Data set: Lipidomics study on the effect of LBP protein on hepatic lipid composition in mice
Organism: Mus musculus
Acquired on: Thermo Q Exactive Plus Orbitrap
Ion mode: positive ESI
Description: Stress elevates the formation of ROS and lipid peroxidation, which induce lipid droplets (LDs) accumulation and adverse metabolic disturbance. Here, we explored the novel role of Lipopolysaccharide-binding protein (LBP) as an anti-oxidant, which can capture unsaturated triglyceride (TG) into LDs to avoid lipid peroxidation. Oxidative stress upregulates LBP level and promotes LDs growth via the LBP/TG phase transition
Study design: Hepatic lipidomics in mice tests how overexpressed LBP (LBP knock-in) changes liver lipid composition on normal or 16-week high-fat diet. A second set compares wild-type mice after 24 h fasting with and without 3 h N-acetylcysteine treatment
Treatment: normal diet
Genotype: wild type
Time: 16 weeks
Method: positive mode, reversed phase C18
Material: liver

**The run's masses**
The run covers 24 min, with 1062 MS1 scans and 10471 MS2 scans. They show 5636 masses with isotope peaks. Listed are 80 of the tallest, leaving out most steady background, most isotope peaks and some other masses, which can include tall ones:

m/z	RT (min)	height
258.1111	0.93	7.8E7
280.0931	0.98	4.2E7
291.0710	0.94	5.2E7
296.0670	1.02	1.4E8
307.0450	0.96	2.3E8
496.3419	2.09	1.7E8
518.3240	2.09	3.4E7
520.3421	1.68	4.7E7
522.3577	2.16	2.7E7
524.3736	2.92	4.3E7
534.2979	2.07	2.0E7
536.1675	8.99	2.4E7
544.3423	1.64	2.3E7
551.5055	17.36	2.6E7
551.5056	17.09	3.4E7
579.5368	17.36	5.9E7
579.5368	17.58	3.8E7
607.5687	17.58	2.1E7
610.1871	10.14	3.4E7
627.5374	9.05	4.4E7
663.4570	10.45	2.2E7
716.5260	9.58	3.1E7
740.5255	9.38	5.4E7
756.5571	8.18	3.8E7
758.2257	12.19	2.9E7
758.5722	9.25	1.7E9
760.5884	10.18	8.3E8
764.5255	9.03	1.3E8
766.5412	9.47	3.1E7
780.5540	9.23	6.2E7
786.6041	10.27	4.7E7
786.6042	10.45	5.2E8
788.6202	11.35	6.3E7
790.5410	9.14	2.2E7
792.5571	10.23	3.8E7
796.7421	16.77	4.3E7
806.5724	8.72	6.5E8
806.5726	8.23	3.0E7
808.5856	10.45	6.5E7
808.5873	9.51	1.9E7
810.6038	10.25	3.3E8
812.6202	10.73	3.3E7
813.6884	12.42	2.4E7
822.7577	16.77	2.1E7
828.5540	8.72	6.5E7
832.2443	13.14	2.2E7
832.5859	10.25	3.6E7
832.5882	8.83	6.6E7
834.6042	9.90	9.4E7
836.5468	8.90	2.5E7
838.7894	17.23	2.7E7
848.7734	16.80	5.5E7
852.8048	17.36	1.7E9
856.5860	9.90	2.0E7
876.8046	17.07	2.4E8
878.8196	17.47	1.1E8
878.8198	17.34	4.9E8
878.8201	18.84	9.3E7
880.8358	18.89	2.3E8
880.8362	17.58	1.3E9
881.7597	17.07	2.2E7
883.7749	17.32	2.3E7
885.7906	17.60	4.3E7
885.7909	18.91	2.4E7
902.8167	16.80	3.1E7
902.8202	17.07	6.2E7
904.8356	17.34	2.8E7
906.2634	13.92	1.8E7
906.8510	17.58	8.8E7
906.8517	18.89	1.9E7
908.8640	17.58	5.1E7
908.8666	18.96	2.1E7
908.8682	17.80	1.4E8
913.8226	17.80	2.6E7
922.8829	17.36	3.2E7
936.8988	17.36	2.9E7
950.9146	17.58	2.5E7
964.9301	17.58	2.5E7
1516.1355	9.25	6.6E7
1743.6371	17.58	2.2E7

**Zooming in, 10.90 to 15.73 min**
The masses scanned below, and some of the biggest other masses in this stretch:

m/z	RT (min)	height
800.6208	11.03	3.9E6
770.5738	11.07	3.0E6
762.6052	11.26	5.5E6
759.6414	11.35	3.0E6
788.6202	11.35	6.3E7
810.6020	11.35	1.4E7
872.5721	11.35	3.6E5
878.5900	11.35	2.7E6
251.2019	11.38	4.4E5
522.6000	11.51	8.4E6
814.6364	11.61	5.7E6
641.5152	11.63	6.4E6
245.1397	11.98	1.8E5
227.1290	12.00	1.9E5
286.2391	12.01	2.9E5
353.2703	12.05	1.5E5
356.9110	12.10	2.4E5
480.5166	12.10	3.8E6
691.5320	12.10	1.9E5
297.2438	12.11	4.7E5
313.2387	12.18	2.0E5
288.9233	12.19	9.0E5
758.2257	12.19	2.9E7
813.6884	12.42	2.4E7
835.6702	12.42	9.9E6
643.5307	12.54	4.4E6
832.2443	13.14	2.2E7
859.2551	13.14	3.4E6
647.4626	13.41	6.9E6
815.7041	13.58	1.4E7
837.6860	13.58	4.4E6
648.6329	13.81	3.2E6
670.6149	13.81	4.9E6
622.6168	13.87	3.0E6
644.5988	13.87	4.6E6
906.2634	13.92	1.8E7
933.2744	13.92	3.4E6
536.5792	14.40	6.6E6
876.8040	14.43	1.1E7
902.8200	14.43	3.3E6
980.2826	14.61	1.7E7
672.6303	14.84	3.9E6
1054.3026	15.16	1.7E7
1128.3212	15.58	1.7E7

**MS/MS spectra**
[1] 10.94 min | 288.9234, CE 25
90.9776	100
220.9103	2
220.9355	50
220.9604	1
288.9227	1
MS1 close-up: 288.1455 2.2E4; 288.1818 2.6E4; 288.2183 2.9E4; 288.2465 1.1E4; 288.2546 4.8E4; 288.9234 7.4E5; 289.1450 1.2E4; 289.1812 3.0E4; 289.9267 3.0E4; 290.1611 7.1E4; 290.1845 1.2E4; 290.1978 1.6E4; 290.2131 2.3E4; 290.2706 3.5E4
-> Reads as inorganic or metal-containing ion. Confidence 0.65.

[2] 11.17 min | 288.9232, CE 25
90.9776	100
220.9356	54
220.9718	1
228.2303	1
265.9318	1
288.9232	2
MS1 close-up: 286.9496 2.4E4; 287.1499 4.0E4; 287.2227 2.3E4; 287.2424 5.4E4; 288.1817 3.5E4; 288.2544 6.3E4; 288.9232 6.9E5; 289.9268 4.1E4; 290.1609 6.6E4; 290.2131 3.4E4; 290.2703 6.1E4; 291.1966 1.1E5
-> Reads as inorganic or metal-containing ion. Confidence 0.65.

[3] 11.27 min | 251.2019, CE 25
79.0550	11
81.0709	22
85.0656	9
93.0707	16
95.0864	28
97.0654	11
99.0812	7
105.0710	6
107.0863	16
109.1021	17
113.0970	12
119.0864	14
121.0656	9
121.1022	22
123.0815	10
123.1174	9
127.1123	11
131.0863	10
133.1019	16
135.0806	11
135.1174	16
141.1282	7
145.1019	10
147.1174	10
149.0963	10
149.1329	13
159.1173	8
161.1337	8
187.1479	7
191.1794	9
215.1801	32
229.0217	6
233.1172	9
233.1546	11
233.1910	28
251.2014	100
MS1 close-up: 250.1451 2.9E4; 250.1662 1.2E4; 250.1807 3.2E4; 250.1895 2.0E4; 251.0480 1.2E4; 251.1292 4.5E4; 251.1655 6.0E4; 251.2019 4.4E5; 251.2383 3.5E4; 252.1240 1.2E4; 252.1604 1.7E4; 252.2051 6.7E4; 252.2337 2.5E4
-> Composition C16H27O2+; not identified further. Confidence 1.00.
Peaks:
- 79.0550 C6H7+
- 81.0709 C6H9+
- 85.0656 C5H9O+
- 93.0707 C7H9+
- 95.0864 C7H11+
- 97.0654 C6H9O+
- 99.0812 C6H11O+
- 105.0710 C8H9+
- 107.0863 C8H11+
- 109.1021 C8H13+
- 113.0970 C7H13O+
- 119.0864 C9H11+
- 121.0656 C8H9O+
- 121.1022 C9H13+
- 123.0815 C8H11O+
- 123.1174 C9H15+
- 127.1123 C8H15O+
- 131.0863 C10H11+
- 133.1019 C10H13+
- 135.1174 C10H15+
- 141.1282 C9H17O+
- 147.1174 C11H15+
- 149.1329 C11H17+
- 161.1337 C12H17+ (C4H10O2 lost)
- 233.1910 C16H25O+ (H2O lost)
- 251.2014 C16H27O2+ (precursor)

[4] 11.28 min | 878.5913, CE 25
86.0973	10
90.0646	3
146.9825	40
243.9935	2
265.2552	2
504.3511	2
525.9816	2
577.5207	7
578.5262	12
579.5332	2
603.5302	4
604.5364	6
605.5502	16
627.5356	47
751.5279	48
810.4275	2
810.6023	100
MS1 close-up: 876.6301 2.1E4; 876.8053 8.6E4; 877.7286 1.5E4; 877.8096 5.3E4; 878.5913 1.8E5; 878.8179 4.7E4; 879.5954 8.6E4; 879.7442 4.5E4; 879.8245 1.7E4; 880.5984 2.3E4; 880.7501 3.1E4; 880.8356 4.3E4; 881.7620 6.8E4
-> Tentative composition C47H86NNaO10P+. Another ion of the same compound would help confirm this. Confidence 0.84.
Peaks:
- 86.0973 C5H12N+
- 146.9825 C2H5NaO4P+
- 577.5207 C35H70NaO4+
- 604.5364 C38H70NO4+
- 627.5356 C39H72NaO4+

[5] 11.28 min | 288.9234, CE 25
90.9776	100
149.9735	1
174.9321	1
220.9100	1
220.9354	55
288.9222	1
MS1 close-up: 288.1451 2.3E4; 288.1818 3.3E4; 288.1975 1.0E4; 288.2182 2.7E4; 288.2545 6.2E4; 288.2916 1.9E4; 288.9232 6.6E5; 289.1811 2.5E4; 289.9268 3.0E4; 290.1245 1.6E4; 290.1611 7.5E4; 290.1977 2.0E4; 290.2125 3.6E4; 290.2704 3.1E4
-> Reads as inorganic or metal-containing ion. Confidence 0.65.

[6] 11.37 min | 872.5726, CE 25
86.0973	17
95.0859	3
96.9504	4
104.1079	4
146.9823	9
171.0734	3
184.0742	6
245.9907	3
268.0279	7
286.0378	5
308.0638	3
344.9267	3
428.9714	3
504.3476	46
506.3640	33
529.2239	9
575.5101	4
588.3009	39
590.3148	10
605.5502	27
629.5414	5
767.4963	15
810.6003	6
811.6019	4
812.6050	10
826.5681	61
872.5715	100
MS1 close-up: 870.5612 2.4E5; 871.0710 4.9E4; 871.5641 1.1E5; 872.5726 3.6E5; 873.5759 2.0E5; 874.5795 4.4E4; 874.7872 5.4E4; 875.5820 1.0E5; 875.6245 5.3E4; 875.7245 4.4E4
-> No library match. Formula: undetermined. Mass differences fit CH2O2 to 826.5681. Small ions: 104.1079 C5H14NO+, 95.0859 C7H11+, 86.0973 C5H12N+.

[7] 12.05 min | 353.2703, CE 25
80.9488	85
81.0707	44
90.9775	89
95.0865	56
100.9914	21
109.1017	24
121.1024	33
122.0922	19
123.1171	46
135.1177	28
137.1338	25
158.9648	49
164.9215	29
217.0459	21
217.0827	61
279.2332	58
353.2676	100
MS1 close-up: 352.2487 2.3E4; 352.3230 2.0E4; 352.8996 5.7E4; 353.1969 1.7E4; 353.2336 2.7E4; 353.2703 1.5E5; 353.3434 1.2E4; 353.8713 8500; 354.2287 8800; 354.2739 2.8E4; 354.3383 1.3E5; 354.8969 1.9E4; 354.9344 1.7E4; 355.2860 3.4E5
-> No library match. Formula: undetermined. Small ions: 137.1338 C10H17+, 135.1177 C10H15+, 121.1024 C9H13+, 109.1017 C8H13+, 95.0865 C7H11+, 81.0707 C6H9+.

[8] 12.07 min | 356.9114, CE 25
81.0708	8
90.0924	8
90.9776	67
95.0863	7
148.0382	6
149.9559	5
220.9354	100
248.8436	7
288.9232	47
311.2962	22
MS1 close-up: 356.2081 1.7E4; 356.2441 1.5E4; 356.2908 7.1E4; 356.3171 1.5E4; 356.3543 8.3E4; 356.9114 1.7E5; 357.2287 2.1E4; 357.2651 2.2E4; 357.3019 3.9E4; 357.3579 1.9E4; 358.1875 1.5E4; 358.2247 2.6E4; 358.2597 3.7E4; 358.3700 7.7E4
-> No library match. Formula: undetermined. Small ions: 95.0863 C7H11+, 90.0924 C4H12NO+, 81.0708 C6H9+.

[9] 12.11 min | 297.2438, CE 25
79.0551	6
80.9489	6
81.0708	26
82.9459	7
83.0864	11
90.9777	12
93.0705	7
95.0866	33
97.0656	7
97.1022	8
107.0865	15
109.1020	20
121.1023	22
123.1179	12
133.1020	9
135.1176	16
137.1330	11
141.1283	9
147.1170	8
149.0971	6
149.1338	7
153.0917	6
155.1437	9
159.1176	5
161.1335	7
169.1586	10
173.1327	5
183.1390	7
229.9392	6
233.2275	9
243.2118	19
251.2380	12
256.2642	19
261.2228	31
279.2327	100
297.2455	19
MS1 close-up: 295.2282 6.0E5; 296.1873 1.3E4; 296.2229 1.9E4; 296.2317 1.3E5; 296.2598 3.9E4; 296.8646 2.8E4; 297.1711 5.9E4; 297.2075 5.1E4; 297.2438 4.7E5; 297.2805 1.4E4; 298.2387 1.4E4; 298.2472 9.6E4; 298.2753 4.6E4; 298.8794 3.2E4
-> Composition C18H33O3+; not identified further. Confidence 1.00.
Peaks:
- 79.0551 C6H7+
- 81.0708 C6H9+
- 83.0864 C6H11+
- 93.0705 C7H9+
- 95.0866 C7H11+
- 97.0656 C6H9O+
- 97.1022 C7H13+
- 107.0865 C8H11+
- 109.1020 C8H13+
- 121.1023 C9H13+
- 123.1179 C9H15+
- 133.1020 C10H13+
- 135.1176 C10H15+
- 137.1330 C10H17+
- 141.1283 C9H17O+
- 149.0971 C10H13O+
- 149.1338 C11H17+
- 153.0917 C9H13O2+
- 155.1437 C10H19O+
- 159.1176 C12H15+
- 161.1335 C12H17+
- 183.1390 C11H19O2+
- 233.2275 C17H29+ (CH2O2 + H2O lost)
- 261.2228 C18H29O+ (2 H2O lost)
- 297.2455 C18H33O3+ (precursor)

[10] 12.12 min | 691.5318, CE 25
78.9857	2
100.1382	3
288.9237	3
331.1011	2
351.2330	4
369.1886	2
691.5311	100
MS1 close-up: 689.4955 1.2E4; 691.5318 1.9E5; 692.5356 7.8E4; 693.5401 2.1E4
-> Composition C43H72NaO5+; not identified further. Another ion of the same compound would help confirm this.

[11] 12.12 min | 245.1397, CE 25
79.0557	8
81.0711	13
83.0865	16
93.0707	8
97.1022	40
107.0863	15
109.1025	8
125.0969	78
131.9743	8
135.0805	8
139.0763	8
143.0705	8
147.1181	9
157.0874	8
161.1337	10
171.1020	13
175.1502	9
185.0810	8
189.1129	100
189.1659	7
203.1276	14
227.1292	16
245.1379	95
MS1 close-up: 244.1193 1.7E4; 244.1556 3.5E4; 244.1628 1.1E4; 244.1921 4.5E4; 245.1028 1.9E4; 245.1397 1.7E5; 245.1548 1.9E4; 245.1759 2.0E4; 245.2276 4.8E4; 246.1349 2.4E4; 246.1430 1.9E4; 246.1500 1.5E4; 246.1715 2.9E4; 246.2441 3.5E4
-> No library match. Formula: undetermined. Mass differences fit H2O to 227.1292, C6H10O5 to 83.0865. Small ions: 157.0874 C8H13O3+, 125.0969 C8H13O+, 109.1025 C8H13+, 107.0863 C8H11+, 97.1022 C7H13+, 93.0707 C7H9+, 83.0865 C6H11+, 81.0711 C6H9+.

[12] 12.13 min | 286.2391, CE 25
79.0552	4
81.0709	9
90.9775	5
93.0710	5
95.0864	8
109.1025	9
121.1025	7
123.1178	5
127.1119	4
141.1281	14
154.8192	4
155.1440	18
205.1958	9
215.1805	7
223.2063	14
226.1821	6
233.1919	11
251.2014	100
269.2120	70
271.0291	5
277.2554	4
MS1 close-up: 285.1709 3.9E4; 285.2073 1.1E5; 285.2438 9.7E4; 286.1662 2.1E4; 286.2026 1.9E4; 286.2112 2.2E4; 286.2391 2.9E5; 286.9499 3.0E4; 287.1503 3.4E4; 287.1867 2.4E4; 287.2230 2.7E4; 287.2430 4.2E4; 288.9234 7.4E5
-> Ion C16H32NO3+, likely [M+NH4]+ of C16H28O3; structure open.

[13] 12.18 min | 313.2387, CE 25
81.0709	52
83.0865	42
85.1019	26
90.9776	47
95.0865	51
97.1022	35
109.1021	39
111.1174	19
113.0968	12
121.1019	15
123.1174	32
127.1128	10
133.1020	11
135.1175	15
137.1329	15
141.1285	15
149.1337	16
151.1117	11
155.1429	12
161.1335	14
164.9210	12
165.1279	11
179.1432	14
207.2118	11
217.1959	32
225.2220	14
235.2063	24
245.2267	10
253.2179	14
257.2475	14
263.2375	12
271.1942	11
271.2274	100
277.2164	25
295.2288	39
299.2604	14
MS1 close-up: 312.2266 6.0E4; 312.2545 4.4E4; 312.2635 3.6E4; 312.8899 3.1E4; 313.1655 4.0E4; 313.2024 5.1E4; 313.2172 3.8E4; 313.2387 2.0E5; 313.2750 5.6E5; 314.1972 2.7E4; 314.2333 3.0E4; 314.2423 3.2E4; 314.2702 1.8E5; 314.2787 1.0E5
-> Composition C18H33O4+; not identified further. Confidence 0.98. The spectrum may be mixed.
Peaks:
- 81.0709 C6H9+
- 83.0865 C6H11+
- 85.1019 C6H13+
- 95.0865 C7H11+
- 97.1022 C7H13+
- 109.1021 C8H13+
- 111.1174 C8H15+
- 113.0968 C7H13O+
- 121.1019 C9H13+
- 123.1174 C9H15+
- 127.1128 C8H15O+
- 133.1020 C10H13+
- 135.1175 C10H15+
- 137.1329 C10H17+
- 141.1285 C9H17O+
- 149.1337 C11H17+
- 161.1335 C12H17+
- 165.1279 C11H17O+
- 207.2118 C15H27+
- 253.2179 C16H29O2+ (C2H4O2 lost)
- 295.2288 C18H31O3+ (H2O lost)

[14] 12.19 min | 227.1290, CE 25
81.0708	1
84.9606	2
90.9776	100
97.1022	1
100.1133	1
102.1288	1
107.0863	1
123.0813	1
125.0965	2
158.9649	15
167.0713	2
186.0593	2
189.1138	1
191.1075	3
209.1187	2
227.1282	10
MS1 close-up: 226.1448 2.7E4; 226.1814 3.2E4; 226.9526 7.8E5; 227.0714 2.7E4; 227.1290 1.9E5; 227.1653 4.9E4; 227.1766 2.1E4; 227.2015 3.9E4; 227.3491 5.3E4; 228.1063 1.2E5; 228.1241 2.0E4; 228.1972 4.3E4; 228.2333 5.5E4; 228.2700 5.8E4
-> Tentative composition C12H19O4+. Some main peaks are unassigned, so the spectrum may be mixed. The spectrum may be mixed.

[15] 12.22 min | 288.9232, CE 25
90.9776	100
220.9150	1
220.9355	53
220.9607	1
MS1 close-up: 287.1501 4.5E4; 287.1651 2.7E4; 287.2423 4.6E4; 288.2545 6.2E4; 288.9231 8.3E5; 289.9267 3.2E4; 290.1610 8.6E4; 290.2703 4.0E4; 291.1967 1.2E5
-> Reads as inorganic or metal-containing ion. Confidence 0.65.

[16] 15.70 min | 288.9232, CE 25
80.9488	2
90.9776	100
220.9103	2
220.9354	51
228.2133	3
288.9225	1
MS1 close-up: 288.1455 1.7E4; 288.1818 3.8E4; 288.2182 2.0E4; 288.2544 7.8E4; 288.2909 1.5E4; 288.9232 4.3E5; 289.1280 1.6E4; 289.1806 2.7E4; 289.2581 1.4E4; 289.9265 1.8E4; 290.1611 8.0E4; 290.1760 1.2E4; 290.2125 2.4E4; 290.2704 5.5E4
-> Reads as inorganic or metal-containing ion. Confidence 0.65.

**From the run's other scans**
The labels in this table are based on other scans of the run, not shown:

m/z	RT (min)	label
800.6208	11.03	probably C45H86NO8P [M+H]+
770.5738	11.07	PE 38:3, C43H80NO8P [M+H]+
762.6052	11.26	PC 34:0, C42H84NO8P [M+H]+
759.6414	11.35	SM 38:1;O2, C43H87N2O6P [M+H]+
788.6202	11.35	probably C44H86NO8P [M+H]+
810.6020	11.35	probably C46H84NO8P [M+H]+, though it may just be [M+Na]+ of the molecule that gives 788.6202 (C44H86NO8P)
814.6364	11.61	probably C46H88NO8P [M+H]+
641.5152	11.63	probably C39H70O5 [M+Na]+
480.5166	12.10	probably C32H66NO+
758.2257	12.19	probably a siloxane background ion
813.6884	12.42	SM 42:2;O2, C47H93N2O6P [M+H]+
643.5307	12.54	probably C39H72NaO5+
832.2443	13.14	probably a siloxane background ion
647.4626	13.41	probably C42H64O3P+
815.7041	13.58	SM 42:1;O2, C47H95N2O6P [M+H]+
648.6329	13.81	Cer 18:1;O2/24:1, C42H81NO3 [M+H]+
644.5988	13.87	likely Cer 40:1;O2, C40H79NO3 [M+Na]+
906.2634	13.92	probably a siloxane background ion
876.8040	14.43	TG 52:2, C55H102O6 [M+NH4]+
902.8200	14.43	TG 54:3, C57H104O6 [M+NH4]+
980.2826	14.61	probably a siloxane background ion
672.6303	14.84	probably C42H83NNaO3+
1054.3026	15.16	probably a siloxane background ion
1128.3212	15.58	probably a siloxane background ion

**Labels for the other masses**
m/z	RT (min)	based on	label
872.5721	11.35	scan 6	not assigned
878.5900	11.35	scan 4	tentatively C47H86NNaO10P+
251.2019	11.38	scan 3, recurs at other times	C16H27O2+ (perhaps background, or a peak's tail)
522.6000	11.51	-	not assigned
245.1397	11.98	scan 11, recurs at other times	not assigned (perhaps background, or a peak's tail)
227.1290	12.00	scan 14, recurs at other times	tentatively C12H19O4+ (the spectrum may be mixed) (perhaps background, or a peak's tail)
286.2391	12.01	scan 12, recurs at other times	probably C16H28O3 [M+NH4]+ (perhaps background, or a peak's tail)
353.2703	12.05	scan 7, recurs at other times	not assigned (perhaps background, or a peak's tail)
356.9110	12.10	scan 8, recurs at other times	not assigned (perhaps background, or a peak's tail)
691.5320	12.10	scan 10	probably C43H72NaO5+
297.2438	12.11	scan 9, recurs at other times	C18H33O3+ (perhaps background, or a peak's tail)
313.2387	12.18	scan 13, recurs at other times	C18H33O4+ (the spectrum may be mixed) (perhaps background, or a peak's tail)
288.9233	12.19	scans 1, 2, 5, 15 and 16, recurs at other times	probably an inorganic or metal-containing ion (perhaps background, or a peak's tail)
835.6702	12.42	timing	probably [M+Na]+ of the molecule that gives 813.6884 (SM 42:2;O2)
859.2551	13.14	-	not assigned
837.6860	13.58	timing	probably [M+Na]+ of the molecule that gives 815.7041 (SM 42:1;O2)
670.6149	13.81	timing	probably [M+Na]+ of the molecule that gives 648.6329 (Cer 18:1;O2/24:1)
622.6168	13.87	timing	probably [M+H]+ of the molecule that gives 644.5988 (likely Cer 40:1;O2)
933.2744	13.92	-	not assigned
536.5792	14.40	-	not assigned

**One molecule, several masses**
- At 12.42 min, 2 masses probably come from one molecule, SM 42:2;O2 (C47H93N2O6P): 813.6884 [M+H]+ and 835.6702 [M+Na]+.
- At 13.58 min, 2 masses probably come from one molecule, SM 42:1;O2 (C47H95N2O6P): 815.7041 [M+H]+ and 837.6860 [M+Na]+.
- At 13.81 min, 2 masses probably come from one molecule, Cer 18:1;O2/24:1 (C42H81NO3): 648.6329 [M+H]+ and 670.6149 [M+Na]+.
- At 13.87 min, 2 masses probably come from one molecule, likely Cer 40:1;O2 (C40H79NO3): 644.5988 [M+Na]+ and 622.6168 [M+H]+.